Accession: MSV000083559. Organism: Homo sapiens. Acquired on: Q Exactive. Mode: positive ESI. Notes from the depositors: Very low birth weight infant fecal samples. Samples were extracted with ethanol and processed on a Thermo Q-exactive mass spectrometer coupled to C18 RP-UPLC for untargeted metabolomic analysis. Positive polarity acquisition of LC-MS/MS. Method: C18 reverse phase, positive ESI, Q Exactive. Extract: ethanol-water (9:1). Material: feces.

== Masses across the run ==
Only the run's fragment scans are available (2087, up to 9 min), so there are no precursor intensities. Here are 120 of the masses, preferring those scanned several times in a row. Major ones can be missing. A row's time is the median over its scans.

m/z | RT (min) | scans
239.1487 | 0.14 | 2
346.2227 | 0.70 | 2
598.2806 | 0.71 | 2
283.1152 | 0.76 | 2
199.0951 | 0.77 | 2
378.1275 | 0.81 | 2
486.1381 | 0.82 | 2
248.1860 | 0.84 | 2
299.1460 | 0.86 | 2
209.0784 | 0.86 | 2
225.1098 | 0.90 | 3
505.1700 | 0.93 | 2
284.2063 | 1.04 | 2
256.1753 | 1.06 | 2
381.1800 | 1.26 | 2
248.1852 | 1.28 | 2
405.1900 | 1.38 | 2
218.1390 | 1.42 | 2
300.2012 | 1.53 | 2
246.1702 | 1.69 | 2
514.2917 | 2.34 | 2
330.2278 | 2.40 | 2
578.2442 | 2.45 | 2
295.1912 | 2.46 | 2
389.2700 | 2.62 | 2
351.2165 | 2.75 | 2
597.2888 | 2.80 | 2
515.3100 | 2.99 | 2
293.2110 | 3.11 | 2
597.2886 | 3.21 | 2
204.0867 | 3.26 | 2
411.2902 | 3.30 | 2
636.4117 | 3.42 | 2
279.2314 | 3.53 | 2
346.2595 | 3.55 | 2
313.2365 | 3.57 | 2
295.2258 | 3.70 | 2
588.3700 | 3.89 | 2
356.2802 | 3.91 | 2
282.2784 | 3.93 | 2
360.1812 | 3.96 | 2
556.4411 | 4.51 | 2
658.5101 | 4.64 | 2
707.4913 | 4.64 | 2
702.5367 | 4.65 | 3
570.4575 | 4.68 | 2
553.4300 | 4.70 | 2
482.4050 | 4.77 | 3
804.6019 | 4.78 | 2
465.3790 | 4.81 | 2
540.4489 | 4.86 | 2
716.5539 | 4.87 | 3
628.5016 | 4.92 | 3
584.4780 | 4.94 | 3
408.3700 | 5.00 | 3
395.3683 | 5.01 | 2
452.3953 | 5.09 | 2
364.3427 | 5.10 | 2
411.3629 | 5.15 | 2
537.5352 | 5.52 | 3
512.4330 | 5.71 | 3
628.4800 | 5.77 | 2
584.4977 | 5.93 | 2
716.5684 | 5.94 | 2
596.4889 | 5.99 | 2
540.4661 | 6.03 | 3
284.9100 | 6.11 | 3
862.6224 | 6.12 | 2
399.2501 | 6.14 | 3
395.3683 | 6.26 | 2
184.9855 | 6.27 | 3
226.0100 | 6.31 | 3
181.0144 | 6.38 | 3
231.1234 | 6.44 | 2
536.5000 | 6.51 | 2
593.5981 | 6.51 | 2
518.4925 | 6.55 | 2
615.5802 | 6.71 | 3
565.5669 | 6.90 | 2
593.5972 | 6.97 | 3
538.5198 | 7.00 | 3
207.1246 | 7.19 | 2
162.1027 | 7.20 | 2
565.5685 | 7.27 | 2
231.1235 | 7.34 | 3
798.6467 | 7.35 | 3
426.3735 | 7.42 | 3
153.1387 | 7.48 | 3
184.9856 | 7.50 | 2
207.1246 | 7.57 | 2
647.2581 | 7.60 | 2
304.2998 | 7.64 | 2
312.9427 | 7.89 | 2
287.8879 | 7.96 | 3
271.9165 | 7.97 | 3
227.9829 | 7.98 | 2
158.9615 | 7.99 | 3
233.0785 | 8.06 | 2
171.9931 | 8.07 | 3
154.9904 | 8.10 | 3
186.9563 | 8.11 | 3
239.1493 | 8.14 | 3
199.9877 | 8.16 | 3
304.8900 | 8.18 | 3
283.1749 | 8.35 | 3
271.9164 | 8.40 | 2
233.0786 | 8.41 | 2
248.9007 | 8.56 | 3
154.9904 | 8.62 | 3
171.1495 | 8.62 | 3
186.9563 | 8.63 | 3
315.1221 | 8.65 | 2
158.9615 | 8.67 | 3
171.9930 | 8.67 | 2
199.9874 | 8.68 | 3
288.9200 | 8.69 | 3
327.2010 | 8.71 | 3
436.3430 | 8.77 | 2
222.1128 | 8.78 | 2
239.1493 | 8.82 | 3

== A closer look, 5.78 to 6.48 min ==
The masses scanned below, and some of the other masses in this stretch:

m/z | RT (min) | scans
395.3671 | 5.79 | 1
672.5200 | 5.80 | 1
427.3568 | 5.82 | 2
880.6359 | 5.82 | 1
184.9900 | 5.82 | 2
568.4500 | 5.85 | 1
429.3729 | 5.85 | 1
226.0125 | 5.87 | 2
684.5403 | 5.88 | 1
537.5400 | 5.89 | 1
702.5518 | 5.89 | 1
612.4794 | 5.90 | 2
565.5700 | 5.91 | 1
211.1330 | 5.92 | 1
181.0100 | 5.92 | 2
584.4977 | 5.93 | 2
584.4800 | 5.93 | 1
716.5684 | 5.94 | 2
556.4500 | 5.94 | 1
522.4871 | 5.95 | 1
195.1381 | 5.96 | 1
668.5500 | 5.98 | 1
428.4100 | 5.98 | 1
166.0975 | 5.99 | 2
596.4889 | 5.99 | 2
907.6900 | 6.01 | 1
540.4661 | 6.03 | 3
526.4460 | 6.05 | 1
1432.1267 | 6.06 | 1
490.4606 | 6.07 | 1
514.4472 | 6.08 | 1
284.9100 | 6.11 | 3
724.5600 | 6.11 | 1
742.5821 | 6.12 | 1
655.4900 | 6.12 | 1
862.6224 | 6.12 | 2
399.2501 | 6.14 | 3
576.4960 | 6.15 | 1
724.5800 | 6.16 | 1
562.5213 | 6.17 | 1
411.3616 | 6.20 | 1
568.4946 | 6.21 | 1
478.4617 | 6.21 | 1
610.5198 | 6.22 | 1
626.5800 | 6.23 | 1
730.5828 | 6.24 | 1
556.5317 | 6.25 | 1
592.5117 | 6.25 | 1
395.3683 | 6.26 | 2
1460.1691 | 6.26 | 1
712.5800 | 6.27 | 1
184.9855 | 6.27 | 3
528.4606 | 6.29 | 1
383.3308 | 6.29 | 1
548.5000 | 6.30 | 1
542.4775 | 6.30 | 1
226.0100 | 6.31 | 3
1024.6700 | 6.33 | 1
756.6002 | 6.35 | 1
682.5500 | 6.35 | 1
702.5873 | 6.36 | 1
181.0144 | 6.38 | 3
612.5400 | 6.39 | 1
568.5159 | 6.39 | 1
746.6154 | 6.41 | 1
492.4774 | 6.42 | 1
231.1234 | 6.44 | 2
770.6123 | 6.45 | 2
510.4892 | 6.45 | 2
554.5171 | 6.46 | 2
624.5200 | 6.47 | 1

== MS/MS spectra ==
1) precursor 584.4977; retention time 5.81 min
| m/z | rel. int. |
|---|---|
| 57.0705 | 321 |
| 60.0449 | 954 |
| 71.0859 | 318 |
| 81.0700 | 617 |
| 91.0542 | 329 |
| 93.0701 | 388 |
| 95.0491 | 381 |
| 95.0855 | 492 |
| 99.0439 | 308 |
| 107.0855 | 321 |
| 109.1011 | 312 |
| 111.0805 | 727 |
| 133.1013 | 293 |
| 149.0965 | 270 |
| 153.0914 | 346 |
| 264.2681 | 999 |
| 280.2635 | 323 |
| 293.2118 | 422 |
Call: Fragments with one fitting formula: 149.0965 C10H13O+, 133.1013 C10H13+, 109.1011 C8H13+, 107.0855 C8H11+, 95.0855 C7H11+, 93.0701 C7H9+, 91.0542 C7H7+, 81.0700 C6H9+, 71.0859 C5H11+, 60.0449 C2H6NO+, 57.0705 C4H9+. Possible markers: 91.0542 (benzyl or tropylium).

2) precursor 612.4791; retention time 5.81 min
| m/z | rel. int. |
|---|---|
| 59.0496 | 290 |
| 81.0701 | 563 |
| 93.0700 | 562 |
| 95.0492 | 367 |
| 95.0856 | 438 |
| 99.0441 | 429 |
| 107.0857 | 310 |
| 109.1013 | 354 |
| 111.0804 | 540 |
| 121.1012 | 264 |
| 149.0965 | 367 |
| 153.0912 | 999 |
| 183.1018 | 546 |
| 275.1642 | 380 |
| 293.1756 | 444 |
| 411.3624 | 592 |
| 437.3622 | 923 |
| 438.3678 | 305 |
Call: Best ion formula, uncertain: C35H66NO7+.
Fragment ions:
59.0496 = C3H7O+
81.0701 = C6H9+
93.0700 = C7H9+
95.0492 = C6H7O+
95.0856 = C7H11+
99.0441 = C5H7O2+
107.0857 = C8H11+
109.1013 = C8H13+
111.0804 = C7H11O+
149.0965 = C10H13O+
153.0912 = C9H13O2+
183.1018 = C10H15O3+
275.1642 = C17H23O3+
293.1756 = C17H25O4+
437.3622 = C27H49O4+

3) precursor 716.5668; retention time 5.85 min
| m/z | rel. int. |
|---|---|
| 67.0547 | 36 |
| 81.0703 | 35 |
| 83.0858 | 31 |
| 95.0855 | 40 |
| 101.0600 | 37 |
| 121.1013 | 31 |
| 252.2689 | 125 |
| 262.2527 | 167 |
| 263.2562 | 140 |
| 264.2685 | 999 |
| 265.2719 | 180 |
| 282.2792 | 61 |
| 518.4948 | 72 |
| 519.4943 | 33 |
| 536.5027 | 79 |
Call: Probably HexCer 34:1;O3, C40H77NO9, as [M+H]+.
Fragment ions:
95.0855 = C7H11+
252.2689 = C17H34N+
262.2527 = C18H32N+
264.2685 = C18H34N+
282.2792 = C18H36NO+
518.4948 = C34H64NO2+
536.5027 = C34H66NO3+

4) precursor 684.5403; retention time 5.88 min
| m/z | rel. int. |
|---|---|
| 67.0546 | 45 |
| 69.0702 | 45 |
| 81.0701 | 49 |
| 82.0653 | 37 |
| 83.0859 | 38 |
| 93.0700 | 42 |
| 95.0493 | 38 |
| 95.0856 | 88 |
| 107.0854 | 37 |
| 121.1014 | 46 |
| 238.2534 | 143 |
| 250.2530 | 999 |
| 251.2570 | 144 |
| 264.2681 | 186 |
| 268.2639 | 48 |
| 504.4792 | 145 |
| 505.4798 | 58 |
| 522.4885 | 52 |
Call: Ion C39H74NO8+, likely [M+H]+ of C39H73NO8; structure open. Class: Sphingolipids.
Fragment ions:
67.0546 = C5H7+
69.0702 = C5H9+
81.0701 = C6H9+
93.0700 = C7H9+
95.0856 = C7H11+
238.2534 = C16H32N+
250.2530 = C17H32N+
264.2681 = C18H34N+
268.2639 = C17H34NO+
504.4792 = C33H62NO2+
522.4885 = C33H64NO3+

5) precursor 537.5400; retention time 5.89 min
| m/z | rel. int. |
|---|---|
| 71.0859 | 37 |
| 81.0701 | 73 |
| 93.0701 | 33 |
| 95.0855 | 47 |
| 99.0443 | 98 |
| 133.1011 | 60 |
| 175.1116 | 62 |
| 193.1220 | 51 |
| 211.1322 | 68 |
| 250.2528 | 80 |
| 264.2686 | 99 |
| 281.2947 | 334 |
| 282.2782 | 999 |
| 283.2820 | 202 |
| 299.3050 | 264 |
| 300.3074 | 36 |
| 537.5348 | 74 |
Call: [M+H]+ of C34H68N2O2; a weak lead is N-[2-(hexadecanoylamino)ethyl]hexadecanamide, CCCCCCCCCCCCCCCC(=O)NCCNC(=O)CCCCCCCCCCCCCCC or something close to it. Class: Fatty Acyls.
Fragment ions:
81.0701 = C6H9+
95.0855 = C7H11+
99.0443 = C5H7O2+
133.1011 = C10H13+
175.1116 = C12H15O+
193.1220 = C12H17O2+
250.2528 = C17H32N+
264.2686 = C18H34N+
281.2947 = C18H37N2+
282.2782 = C18H36NO+
299.3050 = C18H39N2O+
537.5348 = C34H69N2O2+ (precursor)

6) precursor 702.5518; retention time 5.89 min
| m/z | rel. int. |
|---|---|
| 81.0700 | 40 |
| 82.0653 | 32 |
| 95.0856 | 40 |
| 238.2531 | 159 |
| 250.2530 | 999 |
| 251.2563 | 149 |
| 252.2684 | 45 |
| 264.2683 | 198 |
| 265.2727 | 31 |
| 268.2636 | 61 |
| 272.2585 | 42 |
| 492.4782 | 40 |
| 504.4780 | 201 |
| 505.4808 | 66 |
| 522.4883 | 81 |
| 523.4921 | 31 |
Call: Lipid HexCer 33:1;O3 (C39H75NO9, [M+H]+); chains and positions are not fixed.
Fragment ions:
81.0700 = C6H9+
95.0856 = C7H11+
238.2531 = C16H32N+
250.2530 = C17H32N+
252.2684 = C17H34N+
264.2683 = C18H34N+
268.2636 = C17H34NO+
272.2585 = C16H34NO2+
492.4782 = C32H62NO2+
504.4780 = C33H62NO2+
522.4883 = C33H64NO3+

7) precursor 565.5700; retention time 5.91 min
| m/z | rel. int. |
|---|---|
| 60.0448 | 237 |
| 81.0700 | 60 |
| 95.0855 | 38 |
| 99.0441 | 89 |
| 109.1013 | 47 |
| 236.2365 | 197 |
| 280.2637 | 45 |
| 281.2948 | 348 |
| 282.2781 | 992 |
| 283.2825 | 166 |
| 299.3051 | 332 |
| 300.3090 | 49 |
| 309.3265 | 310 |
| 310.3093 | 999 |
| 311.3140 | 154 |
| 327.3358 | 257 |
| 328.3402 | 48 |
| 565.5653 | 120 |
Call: Likely N-[2-(hexadecanoylamino)ethyl]octadecanamide, CCCCCCCCCCCCCCCCCC(=O)NCCNC(=O)CCCCCCCCCCCCCCC or a close isomer (C36H72N2O2, [M+H]+).
Fragment ions:
60.0448 = C2H6NO+
81.0700 = C6H9+
99.0441 = C5H7O2+
109.1013 = C8H13+
236.2365 = C16H30N+
280.2637 = C18H34NO+
281.2948 = C18H37N2+
282.2781 = C18H36NO+
299.3051 = C18H39N2O+
309.3265 = C20H41N2+
310.3093 = C20H40NO+
327.3358 = C20H43N2O+
565.5653 = C36H73N2O2+ (precursor)

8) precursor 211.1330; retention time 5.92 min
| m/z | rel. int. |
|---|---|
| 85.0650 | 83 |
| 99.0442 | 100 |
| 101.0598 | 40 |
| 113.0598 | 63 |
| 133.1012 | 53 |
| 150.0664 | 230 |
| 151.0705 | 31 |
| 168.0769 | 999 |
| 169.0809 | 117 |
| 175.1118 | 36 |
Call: Ion C12H19O3+, likely [M+H]+ of C12H18O3; structure open.

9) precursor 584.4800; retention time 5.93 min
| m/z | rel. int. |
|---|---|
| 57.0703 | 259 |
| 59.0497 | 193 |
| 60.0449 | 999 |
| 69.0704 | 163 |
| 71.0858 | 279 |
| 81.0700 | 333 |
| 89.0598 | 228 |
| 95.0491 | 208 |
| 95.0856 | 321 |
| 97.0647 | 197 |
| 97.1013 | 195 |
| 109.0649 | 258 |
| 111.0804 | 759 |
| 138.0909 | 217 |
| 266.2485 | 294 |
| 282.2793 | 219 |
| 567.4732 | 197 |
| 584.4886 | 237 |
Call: Fragments with one fitting formula: 97.1013 C7H13+, 95.0856 C7H11+, 89.0598 C4H9O2+, 81.0700 C6H9+, 71.0858 C5H11+, 69.0704 C5H9+, 60.0449 C2H6NO+, 59.0497 C3H7O+, 57.0703 C4H9+. Possible markers: 89.0598 (polyethylene glycol unit).

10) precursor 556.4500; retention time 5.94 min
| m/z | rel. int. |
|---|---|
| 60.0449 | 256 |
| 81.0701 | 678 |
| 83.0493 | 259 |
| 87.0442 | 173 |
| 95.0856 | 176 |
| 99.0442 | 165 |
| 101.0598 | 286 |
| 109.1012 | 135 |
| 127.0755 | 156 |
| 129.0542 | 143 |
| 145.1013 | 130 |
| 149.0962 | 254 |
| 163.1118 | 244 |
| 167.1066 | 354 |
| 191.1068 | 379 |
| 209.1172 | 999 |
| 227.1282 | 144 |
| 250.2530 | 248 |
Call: Ranked ion formulas (unconfirmed): C32H63NO4P+ 0.12. Fragments with one fitting formula: 145.1013 C11H13+, 109.1012 C8H13+, 95.0856 C7H11+, 87.0442 C4H7O2+, 81.0701 C6H9+, 60.0449 C2H6NO+.

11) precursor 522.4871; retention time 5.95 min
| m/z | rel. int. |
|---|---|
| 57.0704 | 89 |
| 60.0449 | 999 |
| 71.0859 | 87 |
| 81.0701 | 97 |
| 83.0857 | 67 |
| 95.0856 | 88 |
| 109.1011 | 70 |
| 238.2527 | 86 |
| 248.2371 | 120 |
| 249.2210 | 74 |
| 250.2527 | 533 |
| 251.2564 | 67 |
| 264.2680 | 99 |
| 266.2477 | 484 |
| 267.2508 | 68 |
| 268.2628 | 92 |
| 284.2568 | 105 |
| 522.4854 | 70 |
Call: Ion C33H64NO3+, likely [M+H-H2O]+ of C33H65NO4; structure open.
Fragment ions:
57.0704 = C4H9+
60.0449 = C2H6NO+
71.0859 = C5H11+
81.0701 = C6H9+
83.0857 = C6H11+
95.0856 = C7H11+
109.1011 = C8H13+
238.2527 = C16H32N+
248.2371 = C17H30N+
249.2210 = C17H29O+
250.2527 = C17H32N+
264.2680 = C18H34N+
266.2477 = C17H32NO+
268.2628 = C17H34NO+
284.2568 = C17H34NO2+
522.4854 = C33H64NO3+ (precursor)

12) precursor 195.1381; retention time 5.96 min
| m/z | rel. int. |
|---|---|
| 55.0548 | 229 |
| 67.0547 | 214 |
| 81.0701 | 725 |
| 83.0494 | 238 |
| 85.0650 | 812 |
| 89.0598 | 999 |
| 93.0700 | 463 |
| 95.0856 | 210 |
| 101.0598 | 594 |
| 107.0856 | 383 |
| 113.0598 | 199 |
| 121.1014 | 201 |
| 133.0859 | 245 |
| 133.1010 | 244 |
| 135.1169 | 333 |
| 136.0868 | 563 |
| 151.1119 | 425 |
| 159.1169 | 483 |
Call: Ion C12H19O2+, likely [M+H]+ of C12H18O2; structure open.
Fragment ions:
55.0548 = C4H7+
67.0547 = C5H7+
81.0701 = C6H9+
83.0494 = C5H7O+
85.0650 = C5H9O+
93.0700 = C7H9+
95.0856 = C7H11+
101.0598 = C5H9O2+ loss of C7H10
107.0856 = C8H11+ loss of C4H8O2
113.0598 = C6H9O2+ loss of C6H10
133.1010 = C10H13+ loss of C2H6O2
135.1169 = C10H15+ loss of C2H4O2
151.1119 = C10H15O+ loss of C2H4O
159.1169 = C12H15+ loss of 2 H2O

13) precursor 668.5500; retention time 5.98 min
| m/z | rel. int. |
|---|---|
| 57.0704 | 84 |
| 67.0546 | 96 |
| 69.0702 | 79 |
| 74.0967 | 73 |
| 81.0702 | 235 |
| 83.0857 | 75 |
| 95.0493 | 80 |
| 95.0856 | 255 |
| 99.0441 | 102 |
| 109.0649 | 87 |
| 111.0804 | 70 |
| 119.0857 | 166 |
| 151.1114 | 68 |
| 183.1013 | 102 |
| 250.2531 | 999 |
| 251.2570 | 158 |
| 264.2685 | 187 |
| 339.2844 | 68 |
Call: Best ion formula, uncertain: C39H74NO7+. This scan alone may not settle the call.
Fragment ions:
57.0704 = C4H9+
67.0546 = C5H7+
69.0702 = C5H9+
81.0702 = C6H9+
83.0857 = C6H11+
95.0493 = C6H7O+
95.0856 = C7H11+
99.0441 = C5H7O2+
109.0649 = C7H9O+
111.0804 = C7H11O+
119.0857 = C9H11+
151.1114 = C10H15O+
183.1013 = C10H15O3+
250.2531 = C17H32N+
264.2685 = C18H34N+

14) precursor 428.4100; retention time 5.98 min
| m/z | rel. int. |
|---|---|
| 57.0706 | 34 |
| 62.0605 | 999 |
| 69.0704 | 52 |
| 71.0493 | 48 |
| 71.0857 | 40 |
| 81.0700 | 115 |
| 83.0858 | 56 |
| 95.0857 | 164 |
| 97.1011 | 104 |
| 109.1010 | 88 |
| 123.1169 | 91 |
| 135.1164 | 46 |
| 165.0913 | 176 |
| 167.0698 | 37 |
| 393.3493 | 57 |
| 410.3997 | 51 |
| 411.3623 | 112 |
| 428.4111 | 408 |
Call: Ion C26H54NO3+, likely [M+H]+ of C26H53NO3; structure open.
Fragment ions:
62.0605 = C2H8NO+
69.0704 = C5H9+
71.0493 = C4H7O+
81.0700 = C6H9+
83.0858 = C6H11+
95.0857 = C7H11+
97.1011 = C7H13+
109.1010 = C8H13+
123.1169 = C9H15+
135.1164 = C10H15+
410.3997 = C26H52NO2+ loss of H2O
428.4111 = C26H54NO3+ (precursor)

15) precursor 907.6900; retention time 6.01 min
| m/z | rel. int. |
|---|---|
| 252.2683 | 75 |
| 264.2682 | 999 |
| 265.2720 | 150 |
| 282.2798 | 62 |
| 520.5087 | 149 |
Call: Ion C48H95N2O13+, likely [M+NH4]+ of C48H91NO13; structure open. Class: Sphingolipids.
Fragment ions:
252.2683 = C17H34N+
264.2682 = C18H34N+
282.2798 = C18H36NO+
520.5087 = C34H66NO2+

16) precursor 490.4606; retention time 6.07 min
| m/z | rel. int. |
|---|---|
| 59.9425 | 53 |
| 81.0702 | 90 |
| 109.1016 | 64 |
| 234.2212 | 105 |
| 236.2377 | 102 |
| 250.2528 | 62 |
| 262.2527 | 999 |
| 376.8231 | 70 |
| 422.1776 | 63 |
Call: Probably Cer 32:2;O2, C32H61NO3, as [M+H-H2O]+.
Fragment ions:
81.0702 = C6H9+
109.1016 = C8H13+
234.2212 = C16H28N+
236.2377 = C16H30N+
250.2528 = C17H32N+
262.2527 = C18H32N+

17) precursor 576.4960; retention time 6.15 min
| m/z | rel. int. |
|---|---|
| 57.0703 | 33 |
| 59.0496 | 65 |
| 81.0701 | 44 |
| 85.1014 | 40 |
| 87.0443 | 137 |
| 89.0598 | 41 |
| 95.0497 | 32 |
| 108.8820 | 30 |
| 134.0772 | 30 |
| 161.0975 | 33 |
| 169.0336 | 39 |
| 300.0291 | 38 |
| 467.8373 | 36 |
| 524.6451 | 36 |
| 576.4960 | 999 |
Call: Probably Cer 34:1;O3, C34H67NO4, as [M+Na]+. This ion alone may not settle the call.
Fragment ions:
57.0703 = C4H9+
59.0496 = C3H7O+
81.0701 = C6H9+
85.1014 = C6H13+
87.0443 = C4H7O2+
95.0497 = C6H7O+
576.4960 = C34H67NNaO4+ (precursor)

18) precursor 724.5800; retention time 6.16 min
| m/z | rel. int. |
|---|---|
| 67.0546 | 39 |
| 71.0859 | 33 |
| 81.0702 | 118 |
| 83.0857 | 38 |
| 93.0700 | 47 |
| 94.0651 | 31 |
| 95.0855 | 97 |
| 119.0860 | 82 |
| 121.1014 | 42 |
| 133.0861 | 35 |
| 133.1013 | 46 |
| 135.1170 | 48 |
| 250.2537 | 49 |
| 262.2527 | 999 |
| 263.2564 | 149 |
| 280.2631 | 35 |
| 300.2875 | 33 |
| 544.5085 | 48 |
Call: Fragments with one fitting formula: 119.0860 C9H11+, 95.0855 C7H11+, 81.0702 C6H9+.

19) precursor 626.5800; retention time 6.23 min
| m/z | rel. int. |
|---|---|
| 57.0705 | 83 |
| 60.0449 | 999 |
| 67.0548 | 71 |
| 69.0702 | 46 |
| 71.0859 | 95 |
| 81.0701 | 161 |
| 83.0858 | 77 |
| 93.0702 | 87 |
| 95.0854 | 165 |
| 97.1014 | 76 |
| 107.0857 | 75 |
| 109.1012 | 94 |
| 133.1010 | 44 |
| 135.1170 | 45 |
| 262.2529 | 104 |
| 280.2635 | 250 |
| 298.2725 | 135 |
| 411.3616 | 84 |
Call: Fragments with one fitting formula: 109.1012 C8H13+, 107.0857 C8H11+, 97.1014 C7H13+, 95.0854 C7H11+, 93.0702 C7H9+, 83.0858 C6H11+, 81.0701 C6H9+, 71.0859 C5H11+, 67.0548 C5H7+, 60.0449 C2H6NO+, 57.0705 C4H9+.

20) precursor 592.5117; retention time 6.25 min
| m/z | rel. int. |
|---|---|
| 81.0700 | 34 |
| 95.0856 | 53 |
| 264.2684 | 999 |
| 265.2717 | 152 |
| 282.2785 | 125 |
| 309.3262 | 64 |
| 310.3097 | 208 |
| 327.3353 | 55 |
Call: Probably Cer 40:7;O2, C40H67NO3, as [M+H-H2O]+.
Fragment ions:
95.0856 = C7H11+
264.2684 = C18H34N+
282.2785 = C18H36NO+
310.3097 = C20H40NO+

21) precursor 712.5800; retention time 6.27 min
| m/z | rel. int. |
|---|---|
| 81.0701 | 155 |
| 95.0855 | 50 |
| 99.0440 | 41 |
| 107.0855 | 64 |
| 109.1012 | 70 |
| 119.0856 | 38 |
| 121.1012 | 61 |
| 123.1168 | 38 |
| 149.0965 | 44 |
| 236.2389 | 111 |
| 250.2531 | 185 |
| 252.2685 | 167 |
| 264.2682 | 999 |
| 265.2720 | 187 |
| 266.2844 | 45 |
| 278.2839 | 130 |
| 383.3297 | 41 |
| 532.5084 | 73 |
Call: Fragments with one fitting formula: 109.1012 C8H13+, 107.0855 C8H11+, 81.0701 C6H9+.

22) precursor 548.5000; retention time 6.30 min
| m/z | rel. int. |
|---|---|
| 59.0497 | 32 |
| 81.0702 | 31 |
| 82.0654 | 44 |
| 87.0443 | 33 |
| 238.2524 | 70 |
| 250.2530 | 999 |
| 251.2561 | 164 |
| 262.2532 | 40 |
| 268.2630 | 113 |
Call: A weak lead: Cer 35:3;O2, C35H65NO3, [M+H]+.
Fragment ions:
82.0654 = C5H8N+
238.2524 = C16H32N+
250.2530 = C17H32N+
268.2630 = C17H34NO+

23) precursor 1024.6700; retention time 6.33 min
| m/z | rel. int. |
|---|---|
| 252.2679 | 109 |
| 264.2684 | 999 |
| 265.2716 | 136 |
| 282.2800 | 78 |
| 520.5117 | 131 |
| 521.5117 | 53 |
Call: Ion C52H98NO18+, likely [M+H]+ of C52H97NO18; structure open. Class: Sphingolipids.
Fragment ions:
252.2679 = C17H34N+
264.2684 = C18H34N+
282.2800 = C18H36NO+

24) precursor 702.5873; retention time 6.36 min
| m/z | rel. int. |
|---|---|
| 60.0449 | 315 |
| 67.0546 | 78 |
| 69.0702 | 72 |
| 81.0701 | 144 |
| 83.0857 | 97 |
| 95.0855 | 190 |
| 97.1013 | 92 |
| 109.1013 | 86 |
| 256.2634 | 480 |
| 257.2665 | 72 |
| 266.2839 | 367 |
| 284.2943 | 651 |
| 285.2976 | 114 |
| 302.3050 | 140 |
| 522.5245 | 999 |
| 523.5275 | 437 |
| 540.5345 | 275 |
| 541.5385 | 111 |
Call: Ion C40H80NO8+, likely [M+H]+ of C40H79NO8; structure open. This scan alone may not settle the call.
Fragment ions:
60.0449 = C2H6NO+
67.0546 = C5H7+
69.0702 = C5H9+
81.0701 = C6H9+
83.0857 = C6H11+
95.0855 = C7H11+
97.1013 = C7H13+
109.1013 = C8H13+
256.2634 = C16H34NO+
266.2839 = C18H36N+
284.2943 = C18H38NO+
302.3050 = C18H40NO2+
522.5245 = C34H68NO2+
540.5345 = C34H70NO3+

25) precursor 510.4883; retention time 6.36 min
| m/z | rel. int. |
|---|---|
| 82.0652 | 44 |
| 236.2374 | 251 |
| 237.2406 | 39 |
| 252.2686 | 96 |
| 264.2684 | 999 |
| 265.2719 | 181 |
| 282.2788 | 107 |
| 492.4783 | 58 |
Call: Fragments are those of a ceramide. Mass fits Cer 18:1;O2/14:0, C32H63NO3, as [M+H]+. Double-bond positions are not determined.
Fragment ions:
82.0652 = C5H8N+
236.2374 = C16H30N+
252.2686 = C17H34N+
264.2684 = C18H34N+
282.2788 = C18H36NO+
492.4783 = C32H62NO2+ loss of H2O

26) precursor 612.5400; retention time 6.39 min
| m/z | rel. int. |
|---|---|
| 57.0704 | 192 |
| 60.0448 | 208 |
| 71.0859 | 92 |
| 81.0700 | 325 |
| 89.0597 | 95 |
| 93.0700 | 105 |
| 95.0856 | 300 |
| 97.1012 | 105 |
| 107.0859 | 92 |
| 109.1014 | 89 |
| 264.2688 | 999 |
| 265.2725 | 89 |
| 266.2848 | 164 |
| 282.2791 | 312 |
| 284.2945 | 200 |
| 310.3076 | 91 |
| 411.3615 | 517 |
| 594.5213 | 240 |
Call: Fragments with one fitting formula: 109.1014 C8H13+, 107.0859 C8H11+, 97.1012 C7H13+, 95.0856 C7H11+, 93.0700 C7H9+, 89.0597 C4H9O2+, 81.0700 C6H9+, 71.0859 C5H11+, 60.0448 C2H6NO+, 57.0704 C4H9+.

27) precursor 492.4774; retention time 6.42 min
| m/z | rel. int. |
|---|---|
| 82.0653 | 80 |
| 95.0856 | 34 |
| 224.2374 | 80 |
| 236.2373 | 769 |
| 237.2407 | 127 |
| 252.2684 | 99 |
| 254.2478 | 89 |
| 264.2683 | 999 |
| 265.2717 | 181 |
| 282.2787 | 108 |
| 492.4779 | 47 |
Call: Elutes with scan 25, and together they fit one molecule, C32H63NO3, as [M+H]+ there and [M+H-H2O]+ here. The ion is then C32H62NO2+.
Fragment ions:
82.0653 = C5H8N+
224.2374 = C15H30N+
236.2373 = C16H30N+
252.2684 = C17H34N+
254.2478 = C16H32NO+
264.2683 = C18H34N+
282.2787 = C18H36NO+
492.4779 = C32H62NO2+ (precursor)

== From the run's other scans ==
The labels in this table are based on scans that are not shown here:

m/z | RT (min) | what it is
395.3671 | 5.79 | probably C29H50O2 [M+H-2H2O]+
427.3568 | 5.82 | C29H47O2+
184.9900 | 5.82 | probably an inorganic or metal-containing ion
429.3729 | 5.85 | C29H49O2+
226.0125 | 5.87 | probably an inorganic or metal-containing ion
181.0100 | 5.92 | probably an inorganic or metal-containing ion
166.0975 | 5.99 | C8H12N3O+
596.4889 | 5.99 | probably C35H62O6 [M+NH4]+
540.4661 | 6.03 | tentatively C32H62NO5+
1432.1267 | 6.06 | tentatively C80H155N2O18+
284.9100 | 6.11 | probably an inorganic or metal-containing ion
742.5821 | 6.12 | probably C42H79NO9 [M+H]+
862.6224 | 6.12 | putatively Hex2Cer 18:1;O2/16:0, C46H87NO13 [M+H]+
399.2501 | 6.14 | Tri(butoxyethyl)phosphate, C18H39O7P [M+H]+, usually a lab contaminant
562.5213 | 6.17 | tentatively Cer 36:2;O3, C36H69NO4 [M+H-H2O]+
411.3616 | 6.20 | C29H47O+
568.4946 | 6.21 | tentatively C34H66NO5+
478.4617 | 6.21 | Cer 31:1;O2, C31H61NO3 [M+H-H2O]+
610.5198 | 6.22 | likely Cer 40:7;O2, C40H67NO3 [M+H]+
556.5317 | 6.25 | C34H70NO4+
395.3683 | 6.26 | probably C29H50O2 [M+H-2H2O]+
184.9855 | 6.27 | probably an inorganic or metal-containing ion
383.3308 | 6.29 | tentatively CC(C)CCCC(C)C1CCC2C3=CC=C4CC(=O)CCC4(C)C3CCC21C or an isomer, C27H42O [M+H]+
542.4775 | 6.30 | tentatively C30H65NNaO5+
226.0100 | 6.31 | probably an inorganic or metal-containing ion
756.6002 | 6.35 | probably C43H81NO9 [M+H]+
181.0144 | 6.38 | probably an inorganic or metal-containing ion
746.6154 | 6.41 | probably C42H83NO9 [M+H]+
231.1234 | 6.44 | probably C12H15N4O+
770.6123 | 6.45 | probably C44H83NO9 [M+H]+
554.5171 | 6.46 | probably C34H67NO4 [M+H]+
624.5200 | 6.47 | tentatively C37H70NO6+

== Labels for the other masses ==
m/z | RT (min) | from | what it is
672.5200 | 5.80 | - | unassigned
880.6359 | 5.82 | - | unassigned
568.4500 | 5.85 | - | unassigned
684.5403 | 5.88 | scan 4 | probably C39H73NO8 [M+H]+
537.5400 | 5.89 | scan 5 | tentatively N-[2-(hexadecanoylamino)ethyl]hexadecanamide or an isomer, C34H68N2O2 [M+H]+, usually a lab contaminant
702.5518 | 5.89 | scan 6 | HexCer 33:1;O3, C39H75NO9 [M+H]+
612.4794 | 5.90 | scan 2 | tentatively C35H66NO7+
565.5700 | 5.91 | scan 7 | likely N-[2-(hexadecanoylamino)ethyl]octadecanamide or an isomer, C36H72N2O2 [M+H]+, usually a lab contaminant
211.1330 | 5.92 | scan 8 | probably C12H18O3 [M+H]+
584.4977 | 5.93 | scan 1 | unassigned
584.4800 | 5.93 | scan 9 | unassigned
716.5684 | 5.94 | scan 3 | likely HexCer 34:1;O3, C40H77NO9 [M+H]+
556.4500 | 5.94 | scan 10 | unassigned
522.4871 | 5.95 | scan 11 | probably C33H65NO4 [M+H-H2O]+
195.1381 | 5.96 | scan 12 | probably C12H18O2 [M+H]+
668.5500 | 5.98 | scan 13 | tentatively C39H74NO7+
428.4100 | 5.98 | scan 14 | probably C26H53NO3 [M+H]+
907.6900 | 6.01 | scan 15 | probably C48H91NO13 [M+NH4]+
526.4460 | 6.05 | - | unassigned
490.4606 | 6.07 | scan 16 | likely Cer 32:2;O2, C32H61NO3 [M+H-H2O]+
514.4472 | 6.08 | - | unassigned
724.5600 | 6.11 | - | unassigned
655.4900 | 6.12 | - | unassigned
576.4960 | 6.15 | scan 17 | likely Cer 34:1;O3, C34H67NO4 [M+Na]+
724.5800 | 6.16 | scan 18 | unassigned
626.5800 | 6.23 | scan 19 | unassigned
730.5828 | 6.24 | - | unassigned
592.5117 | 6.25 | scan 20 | likely Cer 40:7;O2, C40H67NO3 [M+H-H2O]+
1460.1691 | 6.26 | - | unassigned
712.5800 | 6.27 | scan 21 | unassigned
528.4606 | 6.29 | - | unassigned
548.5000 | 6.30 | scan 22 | tentatively Cer 35:3;O2, C35H65NO3 [M+H]+
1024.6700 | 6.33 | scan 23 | probably C52H97NO18 [M+H]+
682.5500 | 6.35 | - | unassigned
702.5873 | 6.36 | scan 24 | probably C40H79NO8 [M+H]+
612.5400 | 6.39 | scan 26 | unassigned
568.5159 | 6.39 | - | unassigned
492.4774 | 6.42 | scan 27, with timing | probably [M+H-H2O]+ of the molecule that gives 510.4892 (Cer 18:1;O2/14:0)
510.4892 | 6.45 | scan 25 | Cer 18:1;O2/14:0, C32H63NO3 [M+H]+

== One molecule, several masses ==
- At 6.45 min, 2 masses probably come from one molecule, Cer 18:1;O2/14:0 (C32H63NO3): 510.4892 [M+H]+ and 492.4774 [M+H-H2O]+.